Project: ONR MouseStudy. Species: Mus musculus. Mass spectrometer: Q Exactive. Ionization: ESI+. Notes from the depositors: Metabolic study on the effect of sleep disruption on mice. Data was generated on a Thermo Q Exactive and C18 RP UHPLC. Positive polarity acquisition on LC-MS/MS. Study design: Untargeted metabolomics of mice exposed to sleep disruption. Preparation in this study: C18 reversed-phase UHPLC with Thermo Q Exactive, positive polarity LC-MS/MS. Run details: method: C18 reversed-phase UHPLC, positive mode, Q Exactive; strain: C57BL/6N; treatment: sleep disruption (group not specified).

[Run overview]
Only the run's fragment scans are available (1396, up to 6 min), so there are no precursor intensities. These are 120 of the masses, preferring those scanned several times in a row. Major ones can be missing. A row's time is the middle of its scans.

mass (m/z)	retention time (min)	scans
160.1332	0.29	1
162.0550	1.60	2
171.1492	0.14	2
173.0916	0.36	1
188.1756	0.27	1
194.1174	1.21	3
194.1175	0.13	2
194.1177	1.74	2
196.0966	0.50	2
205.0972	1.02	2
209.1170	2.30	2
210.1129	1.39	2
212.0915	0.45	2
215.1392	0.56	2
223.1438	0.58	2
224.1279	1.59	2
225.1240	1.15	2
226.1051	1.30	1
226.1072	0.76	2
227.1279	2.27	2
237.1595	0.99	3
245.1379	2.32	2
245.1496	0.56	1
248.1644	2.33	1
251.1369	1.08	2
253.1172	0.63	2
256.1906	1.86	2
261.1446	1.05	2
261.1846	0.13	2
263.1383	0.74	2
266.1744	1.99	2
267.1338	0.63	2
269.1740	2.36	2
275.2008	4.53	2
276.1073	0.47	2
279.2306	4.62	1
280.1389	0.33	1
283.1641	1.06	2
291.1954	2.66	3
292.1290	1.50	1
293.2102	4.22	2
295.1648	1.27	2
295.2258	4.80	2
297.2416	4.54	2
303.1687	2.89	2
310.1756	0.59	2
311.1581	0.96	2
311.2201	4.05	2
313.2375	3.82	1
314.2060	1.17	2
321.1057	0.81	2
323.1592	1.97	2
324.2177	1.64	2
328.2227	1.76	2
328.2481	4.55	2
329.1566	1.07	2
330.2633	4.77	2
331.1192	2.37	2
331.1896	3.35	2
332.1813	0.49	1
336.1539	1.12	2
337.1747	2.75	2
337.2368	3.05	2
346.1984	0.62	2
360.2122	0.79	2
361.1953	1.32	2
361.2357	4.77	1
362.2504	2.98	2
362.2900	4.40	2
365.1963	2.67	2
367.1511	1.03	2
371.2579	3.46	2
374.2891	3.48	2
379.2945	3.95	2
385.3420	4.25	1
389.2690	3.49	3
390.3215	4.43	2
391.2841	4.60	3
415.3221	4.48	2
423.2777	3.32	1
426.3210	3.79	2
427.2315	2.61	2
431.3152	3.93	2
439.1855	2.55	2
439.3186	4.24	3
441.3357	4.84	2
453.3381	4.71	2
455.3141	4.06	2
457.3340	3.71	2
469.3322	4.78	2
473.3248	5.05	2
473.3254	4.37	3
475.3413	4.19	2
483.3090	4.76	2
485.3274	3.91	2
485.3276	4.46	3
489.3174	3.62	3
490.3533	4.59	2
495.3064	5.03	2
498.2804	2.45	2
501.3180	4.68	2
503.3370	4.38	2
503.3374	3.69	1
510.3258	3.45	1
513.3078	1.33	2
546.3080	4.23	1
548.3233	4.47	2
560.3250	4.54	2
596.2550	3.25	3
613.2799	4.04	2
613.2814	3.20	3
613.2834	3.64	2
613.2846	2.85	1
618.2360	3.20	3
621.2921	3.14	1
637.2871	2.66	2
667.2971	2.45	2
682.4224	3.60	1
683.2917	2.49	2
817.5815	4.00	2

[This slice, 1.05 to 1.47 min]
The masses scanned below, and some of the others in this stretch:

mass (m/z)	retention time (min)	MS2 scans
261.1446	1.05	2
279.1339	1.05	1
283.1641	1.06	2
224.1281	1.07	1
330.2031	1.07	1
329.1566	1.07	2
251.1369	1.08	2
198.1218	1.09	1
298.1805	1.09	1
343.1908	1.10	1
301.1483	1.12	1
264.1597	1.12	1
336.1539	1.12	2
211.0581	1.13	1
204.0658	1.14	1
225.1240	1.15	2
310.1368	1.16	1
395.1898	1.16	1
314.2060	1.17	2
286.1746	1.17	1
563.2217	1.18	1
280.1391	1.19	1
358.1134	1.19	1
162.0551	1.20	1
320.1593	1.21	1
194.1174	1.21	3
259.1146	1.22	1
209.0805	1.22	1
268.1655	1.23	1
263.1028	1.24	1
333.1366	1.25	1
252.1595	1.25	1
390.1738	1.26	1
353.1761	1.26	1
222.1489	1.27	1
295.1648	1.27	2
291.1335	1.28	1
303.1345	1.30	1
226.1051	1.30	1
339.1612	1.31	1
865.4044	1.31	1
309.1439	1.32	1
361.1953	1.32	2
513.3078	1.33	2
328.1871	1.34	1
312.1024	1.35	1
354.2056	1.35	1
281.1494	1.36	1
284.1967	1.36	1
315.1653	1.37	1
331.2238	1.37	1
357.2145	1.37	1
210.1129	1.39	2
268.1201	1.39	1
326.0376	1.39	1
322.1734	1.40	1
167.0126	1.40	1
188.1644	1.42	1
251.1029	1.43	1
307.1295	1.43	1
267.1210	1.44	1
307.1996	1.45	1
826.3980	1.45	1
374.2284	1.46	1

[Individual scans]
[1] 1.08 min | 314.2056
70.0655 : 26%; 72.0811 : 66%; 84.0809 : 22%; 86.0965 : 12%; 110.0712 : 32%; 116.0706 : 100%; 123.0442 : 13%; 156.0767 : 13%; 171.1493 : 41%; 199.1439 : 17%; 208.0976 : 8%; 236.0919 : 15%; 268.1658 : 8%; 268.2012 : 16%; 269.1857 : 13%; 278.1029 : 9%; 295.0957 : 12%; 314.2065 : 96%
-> Ion C15H28N3O4+, likely [M+H]+ of C15H27N3O4; structure open.
Peak assignments:
- 314.2065: C15H28N3O4+ (precursor)
- 269.1857: C14H25N2O3+ (CH3NO lost)
- 268.2012: C14H26N3O2+ (CH2O2 lost)
- 268.1658: C13H22N3O3+ (C2H6O lost)
- 199.1439: C10H19N2O2+
- 171.1493: C9H19N2O+
- 156.0767: C6H10N3O2+
- 123.0442: C7H7O2+
- 116.0706: C5H10NO2+
- 110.0712: C5H8N3+
- 86.0965: C5H12N+
- 84.0809: C5H10N+
- 72.0811: C4H10N+
- 70.0655: C4H8N+
Candidates for C15H27N3O4 [M+H]+, with the chance of each:
- Val-Val-Pro, CC(C)C(N)C(=O)NC(C(=O)N1CCCC1C(=O)O)C(C)C: 10%
- something else: 90%

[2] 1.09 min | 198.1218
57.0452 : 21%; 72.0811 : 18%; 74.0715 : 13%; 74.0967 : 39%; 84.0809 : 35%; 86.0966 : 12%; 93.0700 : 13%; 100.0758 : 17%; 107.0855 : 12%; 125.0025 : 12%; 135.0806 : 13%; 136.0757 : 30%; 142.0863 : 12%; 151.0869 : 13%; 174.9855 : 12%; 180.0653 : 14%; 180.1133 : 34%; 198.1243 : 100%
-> Ion C9H16N3O2+, likely [M+H]+ of C9H15N3O2; structure open.
Peak assignments:
- 198.1243: C9H16N3O2+ (precursor)
- 180.1133: C9H14N3O+ (H2O lost)
- 151.0869: C8H11N2O+ (CH5NO lost)
- 142.0863: C7H12NO2+ (C2H4N2 lost)
- 136.0757: C8H10NO+ (CH6N2O lost)
- 107.0855: C8H11+ (CH5N3O2 lost)
- 100.0758: C5H10NO+ (C4H6N2O lost)
- 93.0700: C7H9+
- 86.0966: C5H12N+
- 84.0809: C5H10N+
- 74.0967: C4H12N+
- 72.0811: C4H10N+
- 57.0452: C2H5N2+

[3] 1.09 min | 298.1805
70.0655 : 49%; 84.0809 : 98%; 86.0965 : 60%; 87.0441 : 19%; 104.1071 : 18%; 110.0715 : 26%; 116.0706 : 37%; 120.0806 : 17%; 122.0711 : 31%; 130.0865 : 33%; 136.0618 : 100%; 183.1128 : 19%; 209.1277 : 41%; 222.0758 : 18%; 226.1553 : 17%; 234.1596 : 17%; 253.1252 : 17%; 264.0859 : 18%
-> By mass alone: 120.0806 C8H10N+, 116.0706 C5H10NO2+, 104.1071 C5H14NO+, 87.0441 C4H7O2+, 86.0965 C5H12N+, 84.0809 C5H10N+, 70.0655 C4H8N+. Possible markers: 120.0806 (phenylalanine immonium), 104.1071 (choline), 86.0965 (leucine or isoleucine immonium).

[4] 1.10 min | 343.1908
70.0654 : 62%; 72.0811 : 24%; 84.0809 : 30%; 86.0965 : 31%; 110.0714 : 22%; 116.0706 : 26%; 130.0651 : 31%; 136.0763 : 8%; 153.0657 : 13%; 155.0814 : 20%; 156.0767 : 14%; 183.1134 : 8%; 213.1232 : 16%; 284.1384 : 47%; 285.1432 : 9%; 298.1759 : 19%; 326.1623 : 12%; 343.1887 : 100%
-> Ion C17H23N6O2+, likely [M+H]+ of C17H22N6O2; structure open.
Peak assignments:
- 343.1887: C17H23N6O2+ (precursor)
- 326.1623: C17H20N5O2+ (NH3 lost)
- 284.1384: C16H18N3O2+ (CH5N3 lost)
- 213.1232: C8H15N5O2+•
- 183.1134: C9H15N2O2+
- 156.0767: C6H10N3O2+
- 155.0814: C7H11N2O2+
- 153.0657: C7H9N2O2+
- 136.0763: C8H10NO+
- 130.0651: C9H8N+
- 116.0706: C5H10NO2+
- 110.0714: C5H8N3+
- 86.0965: C5H12N+
- 84.0809: C5H10N+
- 72.0811: C4H10N+
- 70.0654: C4H8N+
Candidates for C17H22N6O2 [M+H]+, with the chance of each:
- NC(N)=NCCCC1NC(=O)C(Cc2c[nH]c3ccccc23)NC1=O: 50%
- something else: 50%

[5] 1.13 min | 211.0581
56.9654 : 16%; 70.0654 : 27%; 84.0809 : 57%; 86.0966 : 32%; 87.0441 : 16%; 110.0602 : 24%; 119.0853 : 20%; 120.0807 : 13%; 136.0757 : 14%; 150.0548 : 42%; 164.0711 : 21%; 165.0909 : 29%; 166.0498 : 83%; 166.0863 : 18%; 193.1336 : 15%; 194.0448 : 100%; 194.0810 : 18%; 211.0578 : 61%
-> By mass alone: 87.0441 C4H7O2+.

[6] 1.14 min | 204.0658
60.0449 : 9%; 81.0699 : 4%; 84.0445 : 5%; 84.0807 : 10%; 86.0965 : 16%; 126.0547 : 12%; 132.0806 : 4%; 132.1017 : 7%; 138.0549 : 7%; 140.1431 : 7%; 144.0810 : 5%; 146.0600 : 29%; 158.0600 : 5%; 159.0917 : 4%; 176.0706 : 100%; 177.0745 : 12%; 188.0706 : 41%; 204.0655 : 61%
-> Ion C11H10NO3+, likely [M+H]+ of C11H9NO3; structure open.
Peak assignments:
- 204.0655: C11H10NO3+ (precursor)
- 176.0706: C10H10NO2+ (CO lost)
- 158.0600: C10H8NO+ (CH2O2 lost)
- 146.0600: C9H8NO+ (C2H2O2 lost)
- 138.0549: C7H8NO2+ (C4H2O lost)
- 84.0445: C4H6NO+

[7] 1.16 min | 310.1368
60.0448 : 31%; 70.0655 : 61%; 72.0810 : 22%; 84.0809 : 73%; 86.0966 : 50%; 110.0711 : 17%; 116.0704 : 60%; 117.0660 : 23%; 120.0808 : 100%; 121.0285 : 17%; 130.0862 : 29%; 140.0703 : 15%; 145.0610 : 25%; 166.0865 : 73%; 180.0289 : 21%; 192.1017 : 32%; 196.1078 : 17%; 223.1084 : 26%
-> Ion C14H20N3O5+, likely [M+H]+ of C14H19N3O5; structure open.
Peak assignments:
- 223.1084: C11H15N2O3+ (C3H5NO2 lost)
- 196.1078: C9H14N3O2+
- 192.1017: C11H14NO2+
- 180.0289: C8H6NO4+
- 166.0865: C9H12NO2+
- 145.0610: C5H9N2O3+
- 140.0703: C7H10NO2+
- 130.0862: C6H12NO2+
- 121.0285: C7H5O2+
- 120.0808: C8H10N+
- 117.0660: C4H9N2O2+
- 116.0704: C5H10NO2+
- 110.0711: C5H8N3+
- 86.0966: C5H12N+
- 84.0809: C5H10N+
- 72.0810: C4H10N+
- 70.0655: C4H8N+
- 60.0448: C2H6NO+
Candidates for C14H19N3O5 [M+H]+, with the chance of each:
- Ser-Gly-Phe, NC(CO)C(=O)NCC(=O)NC(Cc1ccccc1)C(=O)O: 10%
- something else: 90%

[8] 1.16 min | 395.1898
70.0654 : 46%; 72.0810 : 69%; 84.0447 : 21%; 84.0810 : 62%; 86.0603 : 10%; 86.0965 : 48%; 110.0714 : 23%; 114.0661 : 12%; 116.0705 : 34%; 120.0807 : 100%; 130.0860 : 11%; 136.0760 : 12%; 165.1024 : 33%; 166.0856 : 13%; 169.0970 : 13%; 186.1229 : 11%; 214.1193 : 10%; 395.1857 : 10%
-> [M+H]+ of C18H26N4O6; a weak lead is Phe-Gln-Thr, CC(O)C(NC(=O)C(CCC(N)=O)NC(=O)C(N)Cc1ccccc1)C(=O)O or something close to it.
Peak assignments:
- 214.1193: C9H16N3O3+
- 186.1229: C8H16N3O2+
- 169.0970: C8H13N2O2+
- 166.0856: C9H12NO2+
- 165.1024: C9H13N2O+
- 136.0760: C8H10NO+
- 130.0860: C6H12NO2+
- 120.0807: C8H10N+
- 116.0705: C5H10NO2+
- 114.0661: C4H8N3O+
- 110.0714: C5H8N3+
- 86.0965: C5H12N+
- 86.0603: C4H8NO+
- 84.0810: C5H10N+
- 84.0447: C4H6NO+
- 72.0810: C4H10N+
- 70.0654: C4H8N+

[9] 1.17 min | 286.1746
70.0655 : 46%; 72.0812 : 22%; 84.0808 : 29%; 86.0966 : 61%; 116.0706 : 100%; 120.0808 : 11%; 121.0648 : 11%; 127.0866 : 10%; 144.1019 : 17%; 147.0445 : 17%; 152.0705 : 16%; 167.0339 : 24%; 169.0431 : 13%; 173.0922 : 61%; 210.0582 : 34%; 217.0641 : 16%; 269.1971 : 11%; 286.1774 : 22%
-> Ion C13H24N3O4+, likely [M+H]+ of C13H23N3O4; structure open.
Peak assignments:
- 286.1774: C13H24N3O4+ (precursor)
- 173.0922: C7H13N2O3+
- 152.0705: C8H10NO2+
- 147.0445: C9H7O2+
- 144.1019: C7H14NO2+
- 127.0866: C6H11N2O+
- 121.0648: C8H9O+
- 120.0808: C8H10N+
- 116.0706: C5H10NO2+
- 86.0966: C5H12N+
- 84.0808: C5H10N+
- 72.0812: C4H10N+
- 70.0655: C4H8N+
Candidates for C13H23N3O4 [M+H]+, with the chance of each:
- CC(C)CC(N)C(=O)NCC(=O)N1CCCC1C(=O)O: 19%
- Ile-Gly-Pro, CCC(C)C(N)C(=O)NCC(=O)N1CCCC1C(=O)O: 14%
- Leu-Pro-Gly, CC(C)CC(N)C(=O)N1CCCC1C(=O)NCC(=O)O: 10%
- Gly-Leu-Pro, CC(C)CC(NC(=O)CN)C(=O)N1CCCC1C(=O)O: 6%
- Gly-Ile-Pro, CCC(C)C(NC(=O)CN)C(=O)N1CCCC1C(=O)O: 4%
- something else: 47%

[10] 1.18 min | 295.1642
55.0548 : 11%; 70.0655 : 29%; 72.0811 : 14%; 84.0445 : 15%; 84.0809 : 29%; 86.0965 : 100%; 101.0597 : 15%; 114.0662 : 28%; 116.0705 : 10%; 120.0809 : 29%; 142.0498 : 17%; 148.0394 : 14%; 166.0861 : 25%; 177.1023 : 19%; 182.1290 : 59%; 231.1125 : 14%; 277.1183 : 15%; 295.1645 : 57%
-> [M+H]+ of C15H22N2O4; probably H-Leu-Tyr-OH, CC(C)CC(N)C(=O)NC(Cc1ccc(O)cc1)C(=O)O or a near isomer.
Peak assignments:
- 295.1645: C15H23N2O4+ (precursor)
- 231.1125: C13H15N2O2+
- 177.1023: C10H13N2O+
- 166.0861: C9H12NO2+
- 148.0394: C8H6NO2+
- 142.0498: C6H8NO3+
- 120.0809: C8H10N+
- 116.0705: C5H10NO2+
- 101.0597: C5H9O2+
- 86.0965: C5H12N+
- 84.0809: C5H10N+
- 84.0445: C4H6NO+
- 72.0811: C4H10N+
- 70.0655: C4H8N+
- 55.0548: C4H7+

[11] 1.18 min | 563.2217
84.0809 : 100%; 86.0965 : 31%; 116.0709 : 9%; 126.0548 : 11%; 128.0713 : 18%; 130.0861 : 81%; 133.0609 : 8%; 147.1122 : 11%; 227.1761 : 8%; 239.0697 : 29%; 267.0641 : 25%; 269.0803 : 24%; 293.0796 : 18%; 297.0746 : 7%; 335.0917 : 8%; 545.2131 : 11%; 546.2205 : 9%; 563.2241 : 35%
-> Ion formula probably C27H35N2O11+.
Peak assignments:
- 563.2241: C27H35N2O11+ (precursor)
- 545.2131: C27H33N2O10+ (H2O lost)
- 297.0746: C17H13O5+
- 293.0796: C18H13O4+
- 269.0803: C16H13O4+
- 267.0641: C16H11O4+
- 239.0697: C15H11O3+
- 227.1761: C12H23N2O2+
- 147.1122: C6H15N2O2+
- 133.0609: C4H9N2O3+
- 130.0861: C6H12NO2+
- 128.0713: C6H10NO2+
- 126.0548: C6H8NO2+
- 116.0709: C5H10NO2+
- 86.0965: C5H12N+
- 84.0809: C5H10N+

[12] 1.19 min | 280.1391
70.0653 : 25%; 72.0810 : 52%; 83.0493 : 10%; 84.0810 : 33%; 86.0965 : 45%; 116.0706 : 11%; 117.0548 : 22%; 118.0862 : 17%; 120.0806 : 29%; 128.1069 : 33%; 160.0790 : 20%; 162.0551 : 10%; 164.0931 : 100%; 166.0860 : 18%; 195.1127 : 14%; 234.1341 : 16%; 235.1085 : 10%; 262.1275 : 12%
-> Ion formula probably C12H18N5O3+.
Peak assignments:
- 234.1341: C11H16N5O+ (CH2O2 lost)
- 195.1127: C10H15N2O2+ (C2H3N3O lost)
- 166.0860: C9H12NO2+
- 164.0931: C7H10N5+
- 162.0551: C9H8NO2+
- 128.1069: C7H14NO+
- 120.0806: C8H10N+
- 118.0862: C5H12NO2+
- 117.0548: C5H9O3+
- 116.0706: C5H10NO2+
- 86.0965: C5H12N+
- 84.0810: C5H10N+
- 83.0493: C5H7O+
- 72.0810: C4H10N+
- 70.0653: C4H8N+
Candidates for C12H17N5O3 [M+H]+, with the chance of each:
- CN(C)c1ncnc2c1ncn2C1CC(O)C(CO)O1: 7%
- N6-Ethyl-deoxyadenosine, CCNc1ncnc2c1ncn2C1CC(O)C(CO)O1: 4%
- something else: 89%

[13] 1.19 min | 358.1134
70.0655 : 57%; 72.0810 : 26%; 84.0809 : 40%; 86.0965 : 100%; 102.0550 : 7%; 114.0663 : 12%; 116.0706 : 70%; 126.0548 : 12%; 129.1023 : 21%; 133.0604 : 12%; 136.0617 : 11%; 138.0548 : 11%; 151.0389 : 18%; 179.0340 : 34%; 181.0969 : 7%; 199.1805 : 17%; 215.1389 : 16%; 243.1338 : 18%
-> Ion formula C15H20NO9+; adduct and structure open.
Peak assignments:
- 179.0340: C9H7O4+
- 151.0389: C8H7O3+
- 138.0548: C7H8NO2+
- 126.0548: C6H8NO2+
- 116.0706: C5H10NO2+
- 102.0550: C4H8NO2+
- 86.0965: C5H12N+
- 84.0809: C5H10N+
- 72.0810: C4H10N+
- 70.0655: C4H8N+

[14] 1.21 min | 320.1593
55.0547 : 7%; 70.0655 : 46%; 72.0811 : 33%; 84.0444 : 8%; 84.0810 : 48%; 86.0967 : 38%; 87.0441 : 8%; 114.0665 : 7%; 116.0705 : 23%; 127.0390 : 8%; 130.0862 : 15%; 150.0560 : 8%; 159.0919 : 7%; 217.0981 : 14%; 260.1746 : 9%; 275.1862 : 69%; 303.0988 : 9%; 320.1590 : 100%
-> Ion formula probably C16H22N3O4+. This scan alone may not settle the call.
Peak assignments:
- 320.1590: C16H22N3O4+ (precursor)
- 217.0981: C12H13N2O2+
- 159.0919: C10H11N2+
- 150.0560: C8H8NO2+
- 130.0862: C6H12NO2+
- 127.0390: C6H7O3+
- 116.0705: C5H10NO2+
- 114.0665: C4H8N3O+
- 87.0441: C4H7O2+
- 86.0967: C5H12N+
- 84.0810: C5H10N+
- 84.0444: C4H6NO+
- 72.0811: C4H10N+
- 70.0655: C4H8N+
- 55.0547: C4H7+

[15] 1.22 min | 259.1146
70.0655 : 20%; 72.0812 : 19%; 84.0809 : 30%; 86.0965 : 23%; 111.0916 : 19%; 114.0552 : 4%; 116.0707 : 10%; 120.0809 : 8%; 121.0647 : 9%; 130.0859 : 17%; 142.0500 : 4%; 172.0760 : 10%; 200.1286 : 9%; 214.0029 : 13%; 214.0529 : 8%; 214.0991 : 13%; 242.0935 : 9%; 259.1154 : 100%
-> By mass alone: 116.0707 C5H10NO2+, 111.0916 C6H11N2+.

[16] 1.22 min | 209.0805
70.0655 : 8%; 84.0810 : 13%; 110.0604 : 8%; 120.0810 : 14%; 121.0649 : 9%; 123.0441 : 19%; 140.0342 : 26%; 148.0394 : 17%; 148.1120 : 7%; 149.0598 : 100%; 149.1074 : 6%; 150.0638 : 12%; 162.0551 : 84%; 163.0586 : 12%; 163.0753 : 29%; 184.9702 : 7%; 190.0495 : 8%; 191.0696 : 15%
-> Neutral losses: H2O to 191.0696, CH2O2 to 163.0753, C2H4O2 to 149.0598. By mass alone: 140.0342 C6H6NO3+, 70.0655 C4H8N+.

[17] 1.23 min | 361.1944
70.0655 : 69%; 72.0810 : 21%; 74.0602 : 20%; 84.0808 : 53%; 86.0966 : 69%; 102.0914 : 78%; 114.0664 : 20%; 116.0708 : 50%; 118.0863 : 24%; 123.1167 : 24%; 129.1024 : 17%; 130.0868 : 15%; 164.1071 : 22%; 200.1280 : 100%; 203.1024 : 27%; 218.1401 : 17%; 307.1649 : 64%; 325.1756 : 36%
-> Ion formula probably C16H29N2O7+. This scan alone may not settle the call.
Peak assignments:
- 325.1756: C16H25N2O5+ (2 H2O lost)
- 307.1649: C16H23N2O4+ (3 H2O lost)
- 218.1401: C10H20NO4+
- 203.1024: C8H15N2O4+
- 200.1280: C10H18NO3+
- 164.1071: C10H14NO+
- 130.0868: C6H12NO2+
- 129.1024: C6H13N2O+
- 123.1167: C9H15+
- 118.0863: C5H12NO2+
- 116.0708: C5H10NO2+
- 102.0914: C5H12NO+
- 86.0966: C5H12N+
- 84.0808: C5H10N+
- 74.0602: C3H8NO+
- 72.0810: C4H10N+
- 70.0655: C4H8N+

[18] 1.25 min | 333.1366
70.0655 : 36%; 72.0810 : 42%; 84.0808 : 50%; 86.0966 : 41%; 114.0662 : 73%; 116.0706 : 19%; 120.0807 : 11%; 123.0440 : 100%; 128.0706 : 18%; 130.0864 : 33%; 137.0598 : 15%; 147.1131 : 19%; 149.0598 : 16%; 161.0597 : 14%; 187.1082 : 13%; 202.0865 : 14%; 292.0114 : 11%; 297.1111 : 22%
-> Tentative formulas, best first: C16H21N4O2S+ 0.12. By mass alone: 120.0807 C8H10N+, 116.0706 C5H10NO2+, 86.0966 C5H12N+, 84.0808 C5H10N+, 72.0810 C4H10N+, 70.0655 C4H8N+. Possible markers: 86.0966 (leucine or isoleucine immonium), 84.0808 (lysine or pipecolate immonium), 70.0655 (proline immonium).

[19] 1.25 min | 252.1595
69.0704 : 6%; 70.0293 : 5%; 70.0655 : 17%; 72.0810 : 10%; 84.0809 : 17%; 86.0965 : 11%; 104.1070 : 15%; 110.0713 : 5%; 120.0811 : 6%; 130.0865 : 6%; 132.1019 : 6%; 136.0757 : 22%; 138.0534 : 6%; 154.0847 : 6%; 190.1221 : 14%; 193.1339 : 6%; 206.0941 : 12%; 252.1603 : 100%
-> Ion formula probably C14H22NO3+. This scan alone may not settle the call.
Peak assignments:
- 252.1603: C14H22NO3+ (precursor)
- 206.0941: C12H14O3+•
- 190.1221: C12H16NO+ (C2H6O2 lost)
- 136.0757: C8H10NO+
- 132.1019: C6H14NO2+
- 130.0865: C6H12NO2+
- 120.0811: C8H10N+
- 104.1070: C5H14NO+
- 86.0965: C5H12N+
- 84.0809: C5H10N+
- 72.0810: C4H10N+
- 70.0655: C4H8N+
- 70.0293: C3H4NO+
- 69.0704: C5H9+

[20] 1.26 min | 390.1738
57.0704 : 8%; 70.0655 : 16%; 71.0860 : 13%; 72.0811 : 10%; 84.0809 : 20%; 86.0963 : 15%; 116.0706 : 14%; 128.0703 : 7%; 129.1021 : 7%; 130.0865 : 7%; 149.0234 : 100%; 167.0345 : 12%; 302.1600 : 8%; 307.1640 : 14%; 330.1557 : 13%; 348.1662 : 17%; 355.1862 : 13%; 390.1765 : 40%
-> Tentative formulas, best first: C17H28NO9+ 0.31. By mass alone: 116.0706 C5H10NO2+, 86.0963 C5H12N+, 84.0809 C5H10N+, 72.0811 C4H10N+, 71.0860 C5H11+, 70.0655 C4H8N+, 57.0704 C4H9+. Possible markers: 84.0809 (lysine or pipecolate immonium), 70.0655 (proline immonium).

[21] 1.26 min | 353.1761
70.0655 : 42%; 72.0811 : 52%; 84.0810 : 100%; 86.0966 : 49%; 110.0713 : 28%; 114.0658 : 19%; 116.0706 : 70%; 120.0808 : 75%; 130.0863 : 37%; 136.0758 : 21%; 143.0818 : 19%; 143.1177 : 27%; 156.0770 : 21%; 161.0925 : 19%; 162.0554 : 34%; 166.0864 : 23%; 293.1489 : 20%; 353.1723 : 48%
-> By mass alone: 120.0808 C8H10N+, 116.0706 C5H10NO2+, 86.0966 C5H12N+, 84.0810 C5H10N+, 72.0811 C4H10N+, 70.0655 C4H8N+. Possible markers: 120.0808 (phenylalanine immonium), 86.0966 (leucine or isoleucine immonium), 84.0810 (lysine or pipecolate immonium).

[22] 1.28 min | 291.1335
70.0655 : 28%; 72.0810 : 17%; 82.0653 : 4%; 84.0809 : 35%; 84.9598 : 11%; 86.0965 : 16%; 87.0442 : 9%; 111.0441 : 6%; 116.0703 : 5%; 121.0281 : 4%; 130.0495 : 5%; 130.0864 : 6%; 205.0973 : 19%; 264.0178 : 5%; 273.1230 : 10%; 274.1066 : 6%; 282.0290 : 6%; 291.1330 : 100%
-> Ion formula C15H19N2O4+; adduct and structure open.
Peak assignments:
- 291.1330: C15H19N2O4+ (precursor)
- 274.1066: C15H16NO4+ (NH3 lost)
- 273.1230: C15H17N2O3+ (H2O lost)
- 205.0973: C11H13N2O2+ (C4H6O2 lost)
- 130.0864: C6H12NO2+
- 130.0495: C5H8NO3+
- 121.0281: C7H5O2+
- 116.0703: C5H10NO2+
- 111.0441: C6H7O2+
- 87.0442: C4H7O2+
- 86.0965: C5H12N+
- 84.0809: C5H10N+
- 82.0653: C5H8N+
- 72.0810: C4H10N+
- 70.0655: C4H8N+

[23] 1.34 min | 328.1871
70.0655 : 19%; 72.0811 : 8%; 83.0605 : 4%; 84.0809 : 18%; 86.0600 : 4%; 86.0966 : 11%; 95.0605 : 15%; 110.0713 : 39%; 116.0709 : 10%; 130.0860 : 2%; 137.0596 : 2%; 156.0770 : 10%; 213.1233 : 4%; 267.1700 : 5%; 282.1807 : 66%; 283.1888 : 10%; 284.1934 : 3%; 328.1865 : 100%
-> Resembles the [M+H]+ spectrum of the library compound (CCCCCCCCC(=O)NC(Cc1c[nH]cn1)C(=O)O, m/z 296.1969); the precursor differs by +O2. Likely C15H25N3O5, observed as [M+H]+. The scaffold is a hypothesis.
Peak assignments:
- 328.1865: C15H26N3O5+ (precursor)
- 282.1807: C14H24N3O3+ (CH2O2 lost)
- 267.1700: C14H23N2O3+ (CH3NO2 lost)
- 156.0770: C6H10N3O2+
- 116.0709: C5H10NO2+
- 110.0713: C5H8N3+
- 95.0605: C5H7N2+
- 86.0966: C5H12N+
- 84.0809: C5H10N+
- 83.0605: C4H7N2+
- 72.0811: C4H10N+
- 70.0655: C4H8N+

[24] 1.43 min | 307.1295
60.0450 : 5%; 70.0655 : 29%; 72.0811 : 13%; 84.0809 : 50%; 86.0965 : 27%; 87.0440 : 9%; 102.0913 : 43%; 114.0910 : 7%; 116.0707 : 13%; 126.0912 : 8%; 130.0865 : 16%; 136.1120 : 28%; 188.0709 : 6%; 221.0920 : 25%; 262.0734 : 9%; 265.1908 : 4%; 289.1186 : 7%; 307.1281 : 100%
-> Ion C15H19N2O5+, likely [M+H]+ of C15H18N2O5; structure open. Class: Carboxylic acids and derivatives.
Peak assignments:
- 307.1281: C15H19N2O5+ (precursor)
- 289.1186: C15H17N2O4+ (H2O lost)
- 221.0920: C11H13N2O3+ (C4H6O2 lost)
- 188.0709: C11H10NO2+
- 136.1120: C9H14N+
- 130.0865: C6H12NO2+
- 126.0912: C7H12NO+
- 116.0707: C5H10NO2+
- 114.0910: C6H12NO+
- 102.0913: C5H12NO+
- 87.0440: C4H7O2+
- 86.0965: C5H12N+
- 84.0809: C5H10N+
- 72.0811: C4H10N+
- 70.0655: C4H8N+
- 60.0450: C2H6NO+
Candidates for C15H18N2O5 [M+H]+, with the chance of each:
- CC(O)C(NC(Cc1c[nH]c2ccccc12)C(=O)O)C(=O)O: 37%
- something else: 63%

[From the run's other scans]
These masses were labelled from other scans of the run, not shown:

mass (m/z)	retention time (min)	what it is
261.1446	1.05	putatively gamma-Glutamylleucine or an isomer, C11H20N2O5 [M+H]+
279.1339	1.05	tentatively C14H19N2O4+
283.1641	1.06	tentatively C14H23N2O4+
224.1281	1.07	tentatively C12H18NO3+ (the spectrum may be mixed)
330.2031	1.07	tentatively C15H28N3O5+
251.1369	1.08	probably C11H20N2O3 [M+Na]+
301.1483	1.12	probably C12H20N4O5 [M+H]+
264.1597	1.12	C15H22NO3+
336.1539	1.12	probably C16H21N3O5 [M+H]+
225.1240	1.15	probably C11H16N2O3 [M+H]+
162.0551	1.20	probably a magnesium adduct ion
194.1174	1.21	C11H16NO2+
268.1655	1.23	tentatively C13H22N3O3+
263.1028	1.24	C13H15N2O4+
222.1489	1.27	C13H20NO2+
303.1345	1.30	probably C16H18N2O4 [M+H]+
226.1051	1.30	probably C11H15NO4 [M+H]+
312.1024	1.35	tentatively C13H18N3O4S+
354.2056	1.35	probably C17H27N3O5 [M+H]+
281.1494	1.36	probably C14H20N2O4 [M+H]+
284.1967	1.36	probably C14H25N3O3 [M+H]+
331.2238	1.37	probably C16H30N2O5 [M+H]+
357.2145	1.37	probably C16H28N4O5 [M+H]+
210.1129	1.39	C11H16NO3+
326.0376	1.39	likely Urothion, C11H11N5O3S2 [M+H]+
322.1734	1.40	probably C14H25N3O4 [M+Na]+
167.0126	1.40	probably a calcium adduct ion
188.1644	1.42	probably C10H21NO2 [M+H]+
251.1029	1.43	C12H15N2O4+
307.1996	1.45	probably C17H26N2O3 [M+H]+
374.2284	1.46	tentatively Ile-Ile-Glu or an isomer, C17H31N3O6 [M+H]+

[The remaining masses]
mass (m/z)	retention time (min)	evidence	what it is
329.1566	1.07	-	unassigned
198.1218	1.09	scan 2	probably C9H15N3O2 [M+H]+
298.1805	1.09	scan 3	unassigned
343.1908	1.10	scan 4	probably C17H22N6O2 [M+H]+
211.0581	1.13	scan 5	unassigned
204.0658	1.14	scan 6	probably C11H9NO3 [M+H]+
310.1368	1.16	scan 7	probably C14H19N3O5 [M+H]+
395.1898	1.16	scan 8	tentatively Phe-Gln-Thr or an isomer, C18H26N4O6 [M+H]+
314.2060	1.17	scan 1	probably C15H27N3O4 [M+H]+
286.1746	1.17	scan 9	probably C13H23N3O4 [M+H]+
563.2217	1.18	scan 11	tentatively C27H35N2O11+
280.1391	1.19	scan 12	tentatively C12H18N5O3+
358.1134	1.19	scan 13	C15H20NO9+
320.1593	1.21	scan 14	tentatively C16H22N3O4+
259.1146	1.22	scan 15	unassigned
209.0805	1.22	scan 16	unassigned
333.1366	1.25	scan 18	unassigned
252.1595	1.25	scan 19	tentatively C14H22NO3+
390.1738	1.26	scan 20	unassigned
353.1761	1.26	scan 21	unassigned
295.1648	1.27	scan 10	likely H-Leu-Tyr-OH or an isomer, C15H22N2O4 [M+H]+
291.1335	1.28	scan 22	C15H19N2O4+
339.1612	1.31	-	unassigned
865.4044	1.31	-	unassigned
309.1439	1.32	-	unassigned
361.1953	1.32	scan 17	tentatively C16H29N2O7+
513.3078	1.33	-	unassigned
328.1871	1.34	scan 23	probably C15H25N3O5 [M+H]+
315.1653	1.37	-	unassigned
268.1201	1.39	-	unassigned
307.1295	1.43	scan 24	probably C15H18N2O5 [M+H]+
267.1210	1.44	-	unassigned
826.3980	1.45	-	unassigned